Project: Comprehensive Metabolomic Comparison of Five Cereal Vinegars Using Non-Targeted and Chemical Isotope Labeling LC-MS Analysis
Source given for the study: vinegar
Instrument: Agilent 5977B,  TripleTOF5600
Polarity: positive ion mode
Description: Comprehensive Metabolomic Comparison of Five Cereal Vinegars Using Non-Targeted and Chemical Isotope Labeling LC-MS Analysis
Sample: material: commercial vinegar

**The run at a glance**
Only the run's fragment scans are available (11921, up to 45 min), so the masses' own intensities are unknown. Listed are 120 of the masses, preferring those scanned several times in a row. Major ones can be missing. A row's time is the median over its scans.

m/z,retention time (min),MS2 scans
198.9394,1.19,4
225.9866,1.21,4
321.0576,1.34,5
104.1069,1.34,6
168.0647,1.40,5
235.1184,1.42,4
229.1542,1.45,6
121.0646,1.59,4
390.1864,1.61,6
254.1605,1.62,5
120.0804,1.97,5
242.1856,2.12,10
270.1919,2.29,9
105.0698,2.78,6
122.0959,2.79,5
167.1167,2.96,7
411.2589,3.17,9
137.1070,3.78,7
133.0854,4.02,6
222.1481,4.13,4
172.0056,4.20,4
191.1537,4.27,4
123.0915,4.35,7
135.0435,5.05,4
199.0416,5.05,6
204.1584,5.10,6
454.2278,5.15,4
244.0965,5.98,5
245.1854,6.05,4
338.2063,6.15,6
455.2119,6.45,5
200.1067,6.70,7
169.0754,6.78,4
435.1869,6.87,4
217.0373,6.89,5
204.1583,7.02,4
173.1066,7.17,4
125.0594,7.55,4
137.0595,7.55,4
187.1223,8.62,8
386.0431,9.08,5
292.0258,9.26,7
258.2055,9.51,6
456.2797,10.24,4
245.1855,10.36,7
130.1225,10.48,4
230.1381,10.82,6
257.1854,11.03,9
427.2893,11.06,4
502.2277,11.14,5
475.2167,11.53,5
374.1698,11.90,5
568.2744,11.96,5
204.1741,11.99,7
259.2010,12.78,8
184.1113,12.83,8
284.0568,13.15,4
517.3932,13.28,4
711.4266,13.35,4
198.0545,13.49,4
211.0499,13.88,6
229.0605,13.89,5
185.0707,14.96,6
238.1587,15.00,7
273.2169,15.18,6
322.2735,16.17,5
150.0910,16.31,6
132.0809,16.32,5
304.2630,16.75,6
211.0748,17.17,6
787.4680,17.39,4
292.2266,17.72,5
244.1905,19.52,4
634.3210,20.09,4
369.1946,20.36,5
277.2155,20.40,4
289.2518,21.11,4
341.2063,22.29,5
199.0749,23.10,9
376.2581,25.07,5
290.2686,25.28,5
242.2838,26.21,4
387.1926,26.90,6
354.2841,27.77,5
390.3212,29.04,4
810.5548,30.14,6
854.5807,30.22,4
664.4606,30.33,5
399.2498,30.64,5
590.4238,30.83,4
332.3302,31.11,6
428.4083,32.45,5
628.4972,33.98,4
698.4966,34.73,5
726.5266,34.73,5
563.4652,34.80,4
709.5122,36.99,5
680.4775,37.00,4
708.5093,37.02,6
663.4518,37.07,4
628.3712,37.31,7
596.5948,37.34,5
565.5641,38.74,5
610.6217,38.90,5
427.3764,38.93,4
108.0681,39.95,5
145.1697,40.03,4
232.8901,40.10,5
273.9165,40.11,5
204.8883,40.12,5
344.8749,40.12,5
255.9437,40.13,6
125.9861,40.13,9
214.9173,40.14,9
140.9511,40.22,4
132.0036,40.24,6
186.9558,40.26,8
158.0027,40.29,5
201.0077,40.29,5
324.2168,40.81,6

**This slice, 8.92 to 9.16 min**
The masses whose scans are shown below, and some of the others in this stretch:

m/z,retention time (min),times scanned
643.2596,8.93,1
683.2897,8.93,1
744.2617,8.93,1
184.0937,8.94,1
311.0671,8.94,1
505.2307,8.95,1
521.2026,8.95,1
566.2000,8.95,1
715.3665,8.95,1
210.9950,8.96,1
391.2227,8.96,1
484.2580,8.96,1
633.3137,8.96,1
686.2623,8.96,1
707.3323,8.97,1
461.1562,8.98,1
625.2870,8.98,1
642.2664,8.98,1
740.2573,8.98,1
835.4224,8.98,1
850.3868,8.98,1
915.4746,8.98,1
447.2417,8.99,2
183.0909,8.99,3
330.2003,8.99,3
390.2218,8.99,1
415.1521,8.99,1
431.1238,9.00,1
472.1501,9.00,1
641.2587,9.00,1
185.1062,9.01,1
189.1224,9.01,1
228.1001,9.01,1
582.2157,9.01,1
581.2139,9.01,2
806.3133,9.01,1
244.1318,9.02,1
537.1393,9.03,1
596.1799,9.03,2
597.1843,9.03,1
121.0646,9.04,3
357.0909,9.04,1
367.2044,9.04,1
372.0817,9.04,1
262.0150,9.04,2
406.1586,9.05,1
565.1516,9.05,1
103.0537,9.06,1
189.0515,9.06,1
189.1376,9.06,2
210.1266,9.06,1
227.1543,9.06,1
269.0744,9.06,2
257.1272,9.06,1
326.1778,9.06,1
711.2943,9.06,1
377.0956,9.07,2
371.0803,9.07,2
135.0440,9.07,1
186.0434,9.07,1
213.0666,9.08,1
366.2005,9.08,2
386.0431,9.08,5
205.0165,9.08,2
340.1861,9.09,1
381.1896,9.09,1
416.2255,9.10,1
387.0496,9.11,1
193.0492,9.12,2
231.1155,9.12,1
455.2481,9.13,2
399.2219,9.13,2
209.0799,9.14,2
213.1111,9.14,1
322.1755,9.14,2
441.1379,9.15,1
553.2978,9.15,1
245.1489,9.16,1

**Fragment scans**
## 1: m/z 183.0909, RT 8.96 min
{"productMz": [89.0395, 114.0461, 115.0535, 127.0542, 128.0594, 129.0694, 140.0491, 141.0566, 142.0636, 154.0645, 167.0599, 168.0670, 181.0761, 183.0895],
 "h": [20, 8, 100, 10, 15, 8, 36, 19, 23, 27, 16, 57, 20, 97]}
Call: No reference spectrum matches. Formula: undetermined. Fragments with one fitting formula: 129.0694 C10H9+, 127.0542 C10H7+, 89.0395 C7H5+.

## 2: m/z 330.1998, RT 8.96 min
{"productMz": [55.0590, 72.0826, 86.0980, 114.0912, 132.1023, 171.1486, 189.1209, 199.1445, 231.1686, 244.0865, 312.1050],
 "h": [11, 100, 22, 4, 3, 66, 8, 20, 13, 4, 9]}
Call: Ion formula probably C15H28N3O5+. This scan alone may not settle the call. Much of the strong signal is not assigned to this ion.

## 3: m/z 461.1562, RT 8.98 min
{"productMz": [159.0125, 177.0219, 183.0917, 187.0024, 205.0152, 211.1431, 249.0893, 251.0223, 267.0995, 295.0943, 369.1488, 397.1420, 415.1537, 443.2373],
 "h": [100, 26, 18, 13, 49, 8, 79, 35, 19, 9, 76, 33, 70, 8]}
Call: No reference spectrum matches. Ranked ion formulas (unconfirmed): C19H29N2O9S+ 0.13. Mass differences fit CH2O2 to 415.1537, CH2O2 + H2O to 397.1420.

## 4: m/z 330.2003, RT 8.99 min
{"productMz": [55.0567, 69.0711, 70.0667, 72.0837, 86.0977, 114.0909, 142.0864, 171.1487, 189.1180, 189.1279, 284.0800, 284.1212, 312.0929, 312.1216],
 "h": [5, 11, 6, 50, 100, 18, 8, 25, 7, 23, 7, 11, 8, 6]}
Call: Ion formula probably C15H28N3O5+.

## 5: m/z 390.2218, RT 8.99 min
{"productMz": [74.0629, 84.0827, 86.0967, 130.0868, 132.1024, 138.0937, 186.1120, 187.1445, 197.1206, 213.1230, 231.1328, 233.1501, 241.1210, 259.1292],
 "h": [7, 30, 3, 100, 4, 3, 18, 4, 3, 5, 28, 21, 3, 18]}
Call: Likely formula C17H31N3O7 ([M+H]+, ion C17H32N3O7+). Estimated probability 0.77.
Peak assignments: 130.0868 C6H12NO2+; 132.1024 C6H14NO2+; 186.1120 C9H16NO3+; 187.1445 C9H19N2O2+; 213.1230 C10H17N2O3+ loss of C7H15NO4; 231.1328 C10H19N2O4+ loss of C7H13NO3; 233.1501 C10H21N2O4+ loss of C7H11NO3; 259.1292 C11H19N2O5+ loss of C6H13NO2

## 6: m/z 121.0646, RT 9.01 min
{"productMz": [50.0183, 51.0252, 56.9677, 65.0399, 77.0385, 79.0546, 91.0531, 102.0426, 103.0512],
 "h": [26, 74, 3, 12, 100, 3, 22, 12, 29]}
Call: Ion formula C8H9O+; adduct and structure open. This ion alone may not settle the call.

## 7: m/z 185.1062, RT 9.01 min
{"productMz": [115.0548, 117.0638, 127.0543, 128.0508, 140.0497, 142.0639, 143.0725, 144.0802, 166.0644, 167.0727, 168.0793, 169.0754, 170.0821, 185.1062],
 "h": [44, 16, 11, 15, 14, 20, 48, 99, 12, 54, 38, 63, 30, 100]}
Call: Ion formula C12H13N2+; adduct and structure open. Estimated probability 1.00.
Peak assignments: 115.0548 C9H7+ loss of C3H6N2; 127.0543 C10H7+ loss of C2H6N2; 140.0497 C10H6N+ loss of C2H7N; 143.0725 C10H9N+•; 144.0802 C10H10N+ loss of C2H3N; 167.0727 C12H9N+•; 169.0754 C11H9N2+ loss of CH4; 185.1062 precursor

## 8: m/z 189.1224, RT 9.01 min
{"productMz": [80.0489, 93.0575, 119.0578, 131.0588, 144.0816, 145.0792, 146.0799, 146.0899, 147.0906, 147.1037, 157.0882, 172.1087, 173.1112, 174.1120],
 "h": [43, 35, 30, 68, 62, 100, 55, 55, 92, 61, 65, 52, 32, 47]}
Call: Ion formula probably C8H17N2O3+. Possibly formed in the source.

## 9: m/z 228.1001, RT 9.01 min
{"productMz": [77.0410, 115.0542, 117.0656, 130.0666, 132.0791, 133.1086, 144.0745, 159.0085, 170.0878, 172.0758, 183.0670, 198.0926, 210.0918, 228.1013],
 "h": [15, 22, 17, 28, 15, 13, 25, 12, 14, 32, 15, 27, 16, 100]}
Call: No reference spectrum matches. Formula: undetermined. Fragments with one fitting formula: 115.0542 C9H7+.

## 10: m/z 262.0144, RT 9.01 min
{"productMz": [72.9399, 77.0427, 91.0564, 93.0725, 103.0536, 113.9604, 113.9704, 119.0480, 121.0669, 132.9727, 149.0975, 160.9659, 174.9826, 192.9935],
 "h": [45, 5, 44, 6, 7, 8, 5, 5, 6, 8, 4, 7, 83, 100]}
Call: Reads as metal adduct ion. Estimated probability 0.57.

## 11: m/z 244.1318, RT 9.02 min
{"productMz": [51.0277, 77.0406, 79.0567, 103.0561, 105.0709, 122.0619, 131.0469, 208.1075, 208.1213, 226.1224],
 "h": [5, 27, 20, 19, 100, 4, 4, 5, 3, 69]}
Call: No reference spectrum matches. Ranked ion formulas (unconfirmed): C15H18NO2+ 0.92. Top candidate: [M+H]+ of C15H17NO2. Under C15H18NO2+: assigned ions: 226.1224 C15H16NO+, 105.0709 C8H9+. Mass differences fit H2O to 226.1224.

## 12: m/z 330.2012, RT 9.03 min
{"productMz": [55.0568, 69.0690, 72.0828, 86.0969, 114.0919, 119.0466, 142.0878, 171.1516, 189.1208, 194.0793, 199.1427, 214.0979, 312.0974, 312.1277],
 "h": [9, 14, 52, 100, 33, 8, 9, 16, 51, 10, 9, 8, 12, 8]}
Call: Ion formula probably C15H28N3O5+. Estimated probability 0.82.
Peak assignments: 69.0690 C5H9+; 86.0969 C5H12N+; 114.0919 C6H12NO+; 214.0979 C12H12N3O+

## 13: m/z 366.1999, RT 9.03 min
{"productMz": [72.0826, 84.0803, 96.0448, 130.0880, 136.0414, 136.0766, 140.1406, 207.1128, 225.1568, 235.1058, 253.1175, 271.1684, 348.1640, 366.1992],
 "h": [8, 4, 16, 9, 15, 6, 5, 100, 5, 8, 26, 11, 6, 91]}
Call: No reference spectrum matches. Ranked ion formulas (unconfirmed): C18H28N3O5+ 0.21. Fragments with one fitting formula: 136.0766 C8H10NO+.

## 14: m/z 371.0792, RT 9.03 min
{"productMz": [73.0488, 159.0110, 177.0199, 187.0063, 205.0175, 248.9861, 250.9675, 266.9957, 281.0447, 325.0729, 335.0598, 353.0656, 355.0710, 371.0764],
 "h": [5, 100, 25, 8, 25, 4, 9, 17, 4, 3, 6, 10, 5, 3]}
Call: Reads as iron adduct ion (FeC18H21NO4+). Estimated probability 0.54.

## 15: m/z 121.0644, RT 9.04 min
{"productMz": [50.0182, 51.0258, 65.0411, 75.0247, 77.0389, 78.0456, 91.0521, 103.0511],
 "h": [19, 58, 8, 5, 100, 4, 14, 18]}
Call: Ion formula C8H9O+; adduct and structure open. Possibly formed in the source.

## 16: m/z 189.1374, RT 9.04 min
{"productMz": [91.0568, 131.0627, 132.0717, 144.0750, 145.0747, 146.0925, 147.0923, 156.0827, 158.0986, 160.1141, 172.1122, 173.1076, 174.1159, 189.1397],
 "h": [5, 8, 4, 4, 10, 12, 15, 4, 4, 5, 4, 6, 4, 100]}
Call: Ion formula probably C12H17N2+.

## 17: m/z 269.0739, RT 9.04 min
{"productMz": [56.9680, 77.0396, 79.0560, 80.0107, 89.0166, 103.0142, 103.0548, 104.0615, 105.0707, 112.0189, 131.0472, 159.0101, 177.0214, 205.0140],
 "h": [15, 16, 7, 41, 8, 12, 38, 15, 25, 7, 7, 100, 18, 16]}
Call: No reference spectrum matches. Formula: undetermined. Fragments with one fitting formula: 105.0707 C8H9+, 103.0548 C8H7+, 77.0396 C6H5+.

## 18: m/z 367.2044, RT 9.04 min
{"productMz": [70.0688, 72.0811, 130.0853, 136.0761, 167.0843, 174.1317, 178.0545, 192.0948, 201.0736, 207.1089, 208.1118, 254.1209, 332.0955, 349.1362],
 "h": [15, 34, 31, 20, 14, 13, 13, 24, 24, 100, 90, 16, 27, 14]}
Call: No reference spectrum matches. Ranked ion formulas (unconfirmed): C19H31N2O3S+ 0.10. Fragments with one fitting formula: 72.0811 C4H10N+.

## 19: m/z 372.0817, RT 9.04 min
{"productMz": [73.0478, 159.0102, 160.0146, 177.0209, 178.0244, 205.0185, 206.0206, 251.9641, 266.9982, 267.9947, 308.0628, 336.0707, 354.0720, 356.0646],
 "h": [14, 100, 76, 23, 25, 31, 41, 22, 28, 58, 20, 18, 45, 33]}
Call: The ion is best explained as C15H16F2N3O4S+.
Peak assignments: 159.0102 C6H7O3S+; 266.9982 C11H6FNO4S+•; 267.9947 C10H5FN2O4S+•; 354.0720 C15H14F2N3O3S+ loss of H2O; 356.0646 C15H14F2N2O4S+•

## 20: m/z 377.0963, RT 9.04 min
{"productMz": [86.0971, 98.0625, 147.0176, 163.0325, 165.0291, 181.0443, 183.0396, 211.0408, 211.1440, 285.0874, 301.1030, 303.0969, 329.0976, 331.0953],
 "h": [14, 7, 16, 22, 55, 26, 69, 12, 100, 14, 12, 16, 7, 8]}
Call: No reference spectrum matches. Formula: undetermined. Mass differences fit C2H2O3 to 303.0969. Fragments with one fitting formula: 86.0971 C5H12N+.

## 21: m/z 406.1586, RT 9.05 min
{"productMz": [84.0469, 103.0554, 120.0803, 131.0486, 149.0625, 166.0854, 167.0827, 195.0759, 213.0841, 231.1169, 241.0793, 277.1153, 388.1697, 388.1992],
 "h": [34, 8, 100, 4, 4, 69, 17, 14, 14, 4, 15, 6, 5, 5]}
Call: Ion formula C19H24N3O7+; adduct and structure open. Estimated probability 1.00.
Peak assignments: 103.0554 C8H7+; 120.0803 C8H10N+; 166.0854 C9H12NO2+; 167.0827 C8H11N2O2+; 195.0759 C9H11N2O3+; 231.1169 C18H15+

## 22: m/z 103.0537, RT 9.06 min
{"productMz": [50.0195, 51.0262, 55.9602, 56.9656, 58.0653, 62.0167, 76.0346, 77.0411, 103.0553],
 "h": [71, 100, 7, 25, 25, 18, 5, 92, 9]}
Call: Ion formula C8H7+; adduct and structure open. This ion alone may not settle the call. Much of the strong signal is not assigned to this ion.

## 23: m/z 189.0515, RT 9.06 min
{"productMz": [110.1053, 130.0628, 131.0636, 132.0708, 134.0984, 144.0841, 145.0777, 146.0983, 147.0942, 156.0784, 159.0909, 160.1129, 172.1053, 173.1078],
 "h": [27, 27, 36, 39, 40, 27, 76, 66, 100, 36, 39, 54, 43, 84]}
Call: Ion formula C9H10NaO3+; adduct and structure open. This ion alone may not settle the call.

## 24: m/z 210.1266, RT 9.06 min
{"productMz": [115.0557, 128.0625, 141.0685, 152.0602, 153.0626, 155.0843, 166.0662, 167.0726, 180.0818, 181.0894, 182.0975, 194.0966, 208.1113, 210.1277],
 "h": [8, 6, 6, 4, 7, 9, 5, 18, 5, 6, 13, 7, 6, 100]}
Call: Likely formula C15H15N ([M+H]+, ion C15H16N+). Estimated probability 0.85.
Peak assignments: 128.0625 C10H8+•; 166.0662 C12H8N+ loss of C3H8; 167.0726 C12H9N+•; 180.0818 C13H10N+ loss of C2H6; 181.0894 C13H11N+•; 182.0975 C13H12N+ loss of C2H4; 194.0966 C14H12N+ loss of CH4; 210.1277 precursor

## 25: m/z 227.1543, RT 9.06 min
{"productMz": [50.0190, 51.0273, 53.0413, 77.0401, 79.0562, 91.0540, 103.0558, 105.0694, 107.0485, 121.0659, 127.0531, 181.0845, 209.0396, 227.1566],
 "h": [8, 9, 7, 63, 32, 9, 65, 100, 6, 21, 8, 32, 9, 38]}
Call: Ion formula probably C15H19N2+. This ion alone may not settle the call. Much of the strong signal is not assigned to this ion.

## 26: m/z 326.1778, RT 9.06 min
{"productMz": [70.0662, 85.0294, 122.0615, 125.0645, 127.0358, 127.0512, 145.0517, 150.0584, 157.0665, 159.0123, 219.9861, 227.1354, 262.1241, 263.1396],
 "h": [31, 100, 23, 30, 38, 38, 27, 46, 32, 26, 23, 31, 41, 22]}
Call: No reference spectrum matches. Formula: undetermined. Fragments with one fitting formula: 85.0294 C4H5O2+, 70.0662 C4H8N+.

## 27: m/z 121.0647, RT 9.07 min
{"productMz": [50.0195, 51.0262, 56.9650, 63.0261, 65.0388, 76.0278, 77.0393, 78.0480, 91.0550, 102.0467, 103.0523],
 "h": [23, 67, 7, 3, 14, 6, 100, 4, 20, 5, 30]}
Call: Ion formula C8H9O+; adduct and structure open. Estimated probability 1.00.
Peak assignments: 65.0388 C5H5+ loss of C3H4O; 77.0393 C6H5+ loss of C2H4O; 91.0550 C7H7+ loss of CH2O

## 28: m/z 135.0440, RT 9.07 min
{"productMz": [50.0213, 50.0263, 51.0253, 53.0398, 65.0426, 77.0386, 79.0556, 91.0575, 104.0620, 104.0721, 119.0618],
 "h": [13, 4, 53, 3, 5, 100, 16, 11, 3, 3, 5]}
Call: Ion formula probably C8H7O2+. Possibly formed in the source. Estimated probability 0.68.
Peak assignments: 77.0386 C6H5+ loss of C2H2O2

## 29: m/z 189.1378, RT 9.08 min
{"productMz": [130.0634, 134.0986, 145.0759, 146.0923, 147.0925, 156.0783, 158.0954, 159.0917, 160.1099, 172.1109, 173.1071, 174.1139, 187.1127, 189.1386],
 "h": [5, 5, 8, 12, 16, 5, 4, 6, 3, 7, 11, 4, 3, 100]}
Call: Likely formula C12H16N2 ([M+H]+, ion C12H17N2+).

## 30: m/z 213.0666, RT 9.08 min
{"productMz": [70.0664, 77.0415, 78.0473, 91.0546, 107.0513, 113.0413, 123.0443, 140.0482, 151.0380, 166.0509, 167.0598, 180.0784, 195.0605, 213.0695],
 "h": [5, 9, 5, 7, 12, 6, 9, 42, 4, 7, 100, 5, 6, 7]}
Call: Ion formula probably C12H9N2O2+. Estimated probability 0.58.
Peak assignments: 167.0598 C11H7N2+ loss of CH2O2
Candidates for C12H8N2O2 [M+H]+, with the chance of each: 9H-pyrido[3,4-b]indole-3-carboxylic acid, O=C(O)c1cc2c(cn1)[nH]c1ccccc12 (0.32); 9H-Pyrido[3,4-b]indole-1-carboxylic acid, O=C(O)c1nccc2c1[nH]c1ccccc12 (0.07); none of these (0.61)

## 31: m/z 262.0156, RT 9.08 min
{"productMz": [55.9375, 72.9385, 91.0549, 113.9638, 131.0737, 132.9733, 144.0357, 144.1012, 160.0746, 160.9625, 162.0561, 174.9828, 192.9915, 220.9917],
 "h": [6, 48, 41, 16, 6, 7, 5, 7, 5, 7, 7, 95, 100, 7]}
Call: Reads as metal adduct ion. Estimated probability 0.57.

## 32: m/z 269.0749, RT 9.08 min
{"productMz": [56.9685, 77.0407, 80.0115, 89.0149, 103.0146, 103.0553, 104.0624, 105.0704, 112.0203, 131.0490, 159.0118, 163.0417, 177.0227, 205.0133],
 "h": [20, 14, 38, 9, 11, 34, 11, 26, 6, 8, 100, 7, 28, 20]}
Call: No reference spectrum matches. Formula: undetermined. Fragments with one fitting formula: 105.0704 C8H9+, 103.0553 C8H7+.

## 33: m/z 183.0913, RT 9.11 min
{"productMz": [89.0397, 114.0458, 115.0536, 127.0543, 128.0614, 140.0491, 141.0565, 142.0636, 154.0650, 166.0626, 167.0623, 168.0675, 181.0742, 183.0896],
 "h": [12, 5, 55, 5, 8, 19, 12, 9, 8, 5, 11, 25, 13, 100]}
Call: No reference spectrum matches. Ranked ion formulas (unconfirmed): C12H11N2+ 0.97. Top candidate: [M+H]+ of C12H10N2. Under C12H11N2+: peaks explained: 154.0650 C11H8N+, 140.0491 C10H6N+, 127.0543 C10H7+, 115.0536 C9H7+, 89.0397 C7H5+.

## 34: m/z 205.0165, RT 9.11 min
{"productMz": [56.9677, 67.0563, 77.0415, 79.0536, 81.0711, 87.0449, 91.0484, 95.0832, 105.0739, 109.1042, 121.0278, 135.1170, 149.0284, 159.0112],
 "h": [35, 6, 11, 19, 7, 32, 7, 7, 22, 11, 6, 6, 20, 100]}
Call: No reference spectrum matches. Formula: undetermined. Mass differences fit CH2O2 to 159.0112. Fragments with one fitting formula: 87.0449 C4H7O2+, 79.0536 C6H7+.

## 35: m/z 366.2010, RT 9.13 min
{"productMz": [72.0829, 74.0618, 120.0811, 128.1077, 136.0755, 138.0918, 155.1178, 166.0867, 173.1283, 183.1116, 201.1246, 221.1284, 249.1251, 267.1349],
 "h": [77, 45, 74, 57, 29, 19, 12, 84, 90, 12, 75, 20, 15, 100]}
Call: Likely formula C18H27N3O5 ([M+H]+, ion C18H28N3O5+). Estimated probability 0.96.
Peak assignments: 120.0811 C8H10N+; 128.1077 C7H14NO+; 136.0755 C8H10NO+; 138.0918 C8H12NO+; 155.1178 C8H15N2O+; 166.0867 C9H12NO2+; 173.1283 C8H17N2O2+ loss of C10H11NO3; 183.1116 C9H15N2O2+ loss of C9H13NO3; 201.1246 C9H17N2O3+ loss of C9H11NO2; 221.1284 C12H17N2O2+ loss of C6H11NO3; 249.1251 C13H17N2O3+ loss of C5H11NO2; 267.1349 C13H19N2O4+ loss of C5H9NO
Candidates for C18H27N3O5 [M+H]+, with the chance of each: Val-Thr-Phe, CC(C)C(N)C(=O)NC(C(=O)NC(Cc1ccccc1)C(=O)O)C(C)O (0.44); none of these (0.56)

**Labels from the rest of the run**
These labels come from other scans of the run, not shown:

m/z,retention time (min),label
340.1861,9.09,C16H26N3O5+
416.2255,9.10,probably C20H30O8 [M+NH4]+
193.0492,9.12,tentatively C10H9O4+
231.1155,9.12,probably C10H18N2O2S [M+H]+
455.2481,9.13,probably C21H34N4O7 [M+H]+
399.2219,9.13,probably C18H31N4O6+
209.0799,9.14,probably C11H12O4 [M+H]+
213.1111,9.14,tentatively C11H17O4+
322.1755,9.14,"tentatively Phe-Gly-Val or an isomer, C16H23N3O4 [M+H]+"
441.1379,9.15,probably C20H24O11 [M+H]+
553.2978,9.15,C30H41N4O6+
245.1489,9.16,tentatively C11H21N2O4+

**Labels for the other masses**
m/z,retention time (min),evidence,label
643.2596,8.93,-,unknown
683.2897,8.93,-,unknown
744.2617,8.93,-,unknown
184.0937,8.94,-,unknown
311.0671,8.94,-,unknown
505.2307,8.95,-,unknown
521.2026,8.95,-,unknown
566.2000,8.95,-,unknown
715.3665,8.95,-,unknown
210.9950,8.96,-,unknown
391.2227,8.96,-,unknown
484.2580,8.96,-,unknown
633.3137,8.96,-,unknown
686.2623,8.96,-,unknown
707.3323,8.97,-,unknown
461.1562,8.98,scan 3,unknown
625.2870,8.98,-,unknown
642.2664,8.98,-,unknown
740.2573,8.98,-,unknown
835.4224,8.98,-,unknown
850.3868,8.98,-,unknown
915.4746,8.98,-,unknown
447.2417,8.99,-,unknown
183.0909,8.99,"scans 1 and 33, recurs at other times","unknown (perhaps background, or a peak's tail)"
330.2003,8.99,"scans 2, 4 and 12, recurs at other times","tentatively C15H28N3O5+ (the spectrum may be mixed) (perhaps background, or a peak's tail)"
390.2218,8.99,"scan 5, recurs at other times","probably C17H31N3O7 [M+H]+ (perhaps background, or a peak's tail)"
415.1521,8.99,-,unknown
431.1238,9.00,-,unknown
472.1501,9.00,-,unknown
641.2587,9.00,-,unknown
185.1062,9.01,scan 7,C12H13N2+
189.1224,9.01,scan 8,tentatively C8H17N2O3+
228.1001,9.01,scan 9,unknown
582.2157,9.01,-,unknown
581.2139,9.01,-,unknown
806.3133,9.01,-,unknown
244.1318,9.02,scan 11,unknown
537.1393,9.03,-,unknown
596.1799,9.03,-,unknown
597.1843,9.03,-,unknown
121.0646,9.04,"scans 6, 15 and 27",probably C8H9O+
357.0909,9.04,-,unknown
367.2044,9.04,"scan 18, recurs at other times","unknown (perhaps background, or a peak's tail)"
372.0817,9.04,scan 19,C15H16F2N3O4S+
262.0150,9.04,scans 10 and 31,probably a metal adduct ion
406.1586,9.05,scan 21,C19H24N3O7+
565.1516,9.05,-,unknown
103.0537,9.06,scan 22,probably C8H7+ (the spectrum may be mixed)
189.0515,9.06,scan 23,probably C9H10NaO3+
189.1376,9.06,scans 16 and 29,probably C12H16N2 [M+H]+
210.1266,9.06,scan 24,probably C15H15N [M+H]+
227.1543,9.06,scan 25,tentatively C15H19N2+ (the spectrum may be mixed)
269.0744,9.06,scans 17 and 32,unknown
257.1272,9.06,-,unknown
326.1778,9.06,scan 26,unknown
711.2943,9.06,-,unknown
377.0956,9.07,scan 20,unknown
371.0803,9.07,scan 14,probably an iron adduct ion
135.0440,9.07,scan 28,tentatively C8H7O2+
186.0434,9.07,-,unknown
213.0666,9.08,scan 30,tentatively C12H9N2O2+
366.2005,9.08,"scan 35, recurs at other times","probably C18H27N3O5 [M+H]+ (perhaps background, or a peak's tail)"
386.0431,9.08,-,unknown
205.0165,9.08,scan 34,unknown
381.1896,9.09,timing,probably [M+H-H2O]+ of the molecule that gives 416.2255 (C20H30O8)
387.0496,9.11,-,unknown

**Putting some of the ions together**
- At 9.10 min, 2 masses probably come from one molecule, C20H30O8: 416.2255 [M+NH4]+ and 381.1896 [M+H-H2O]+.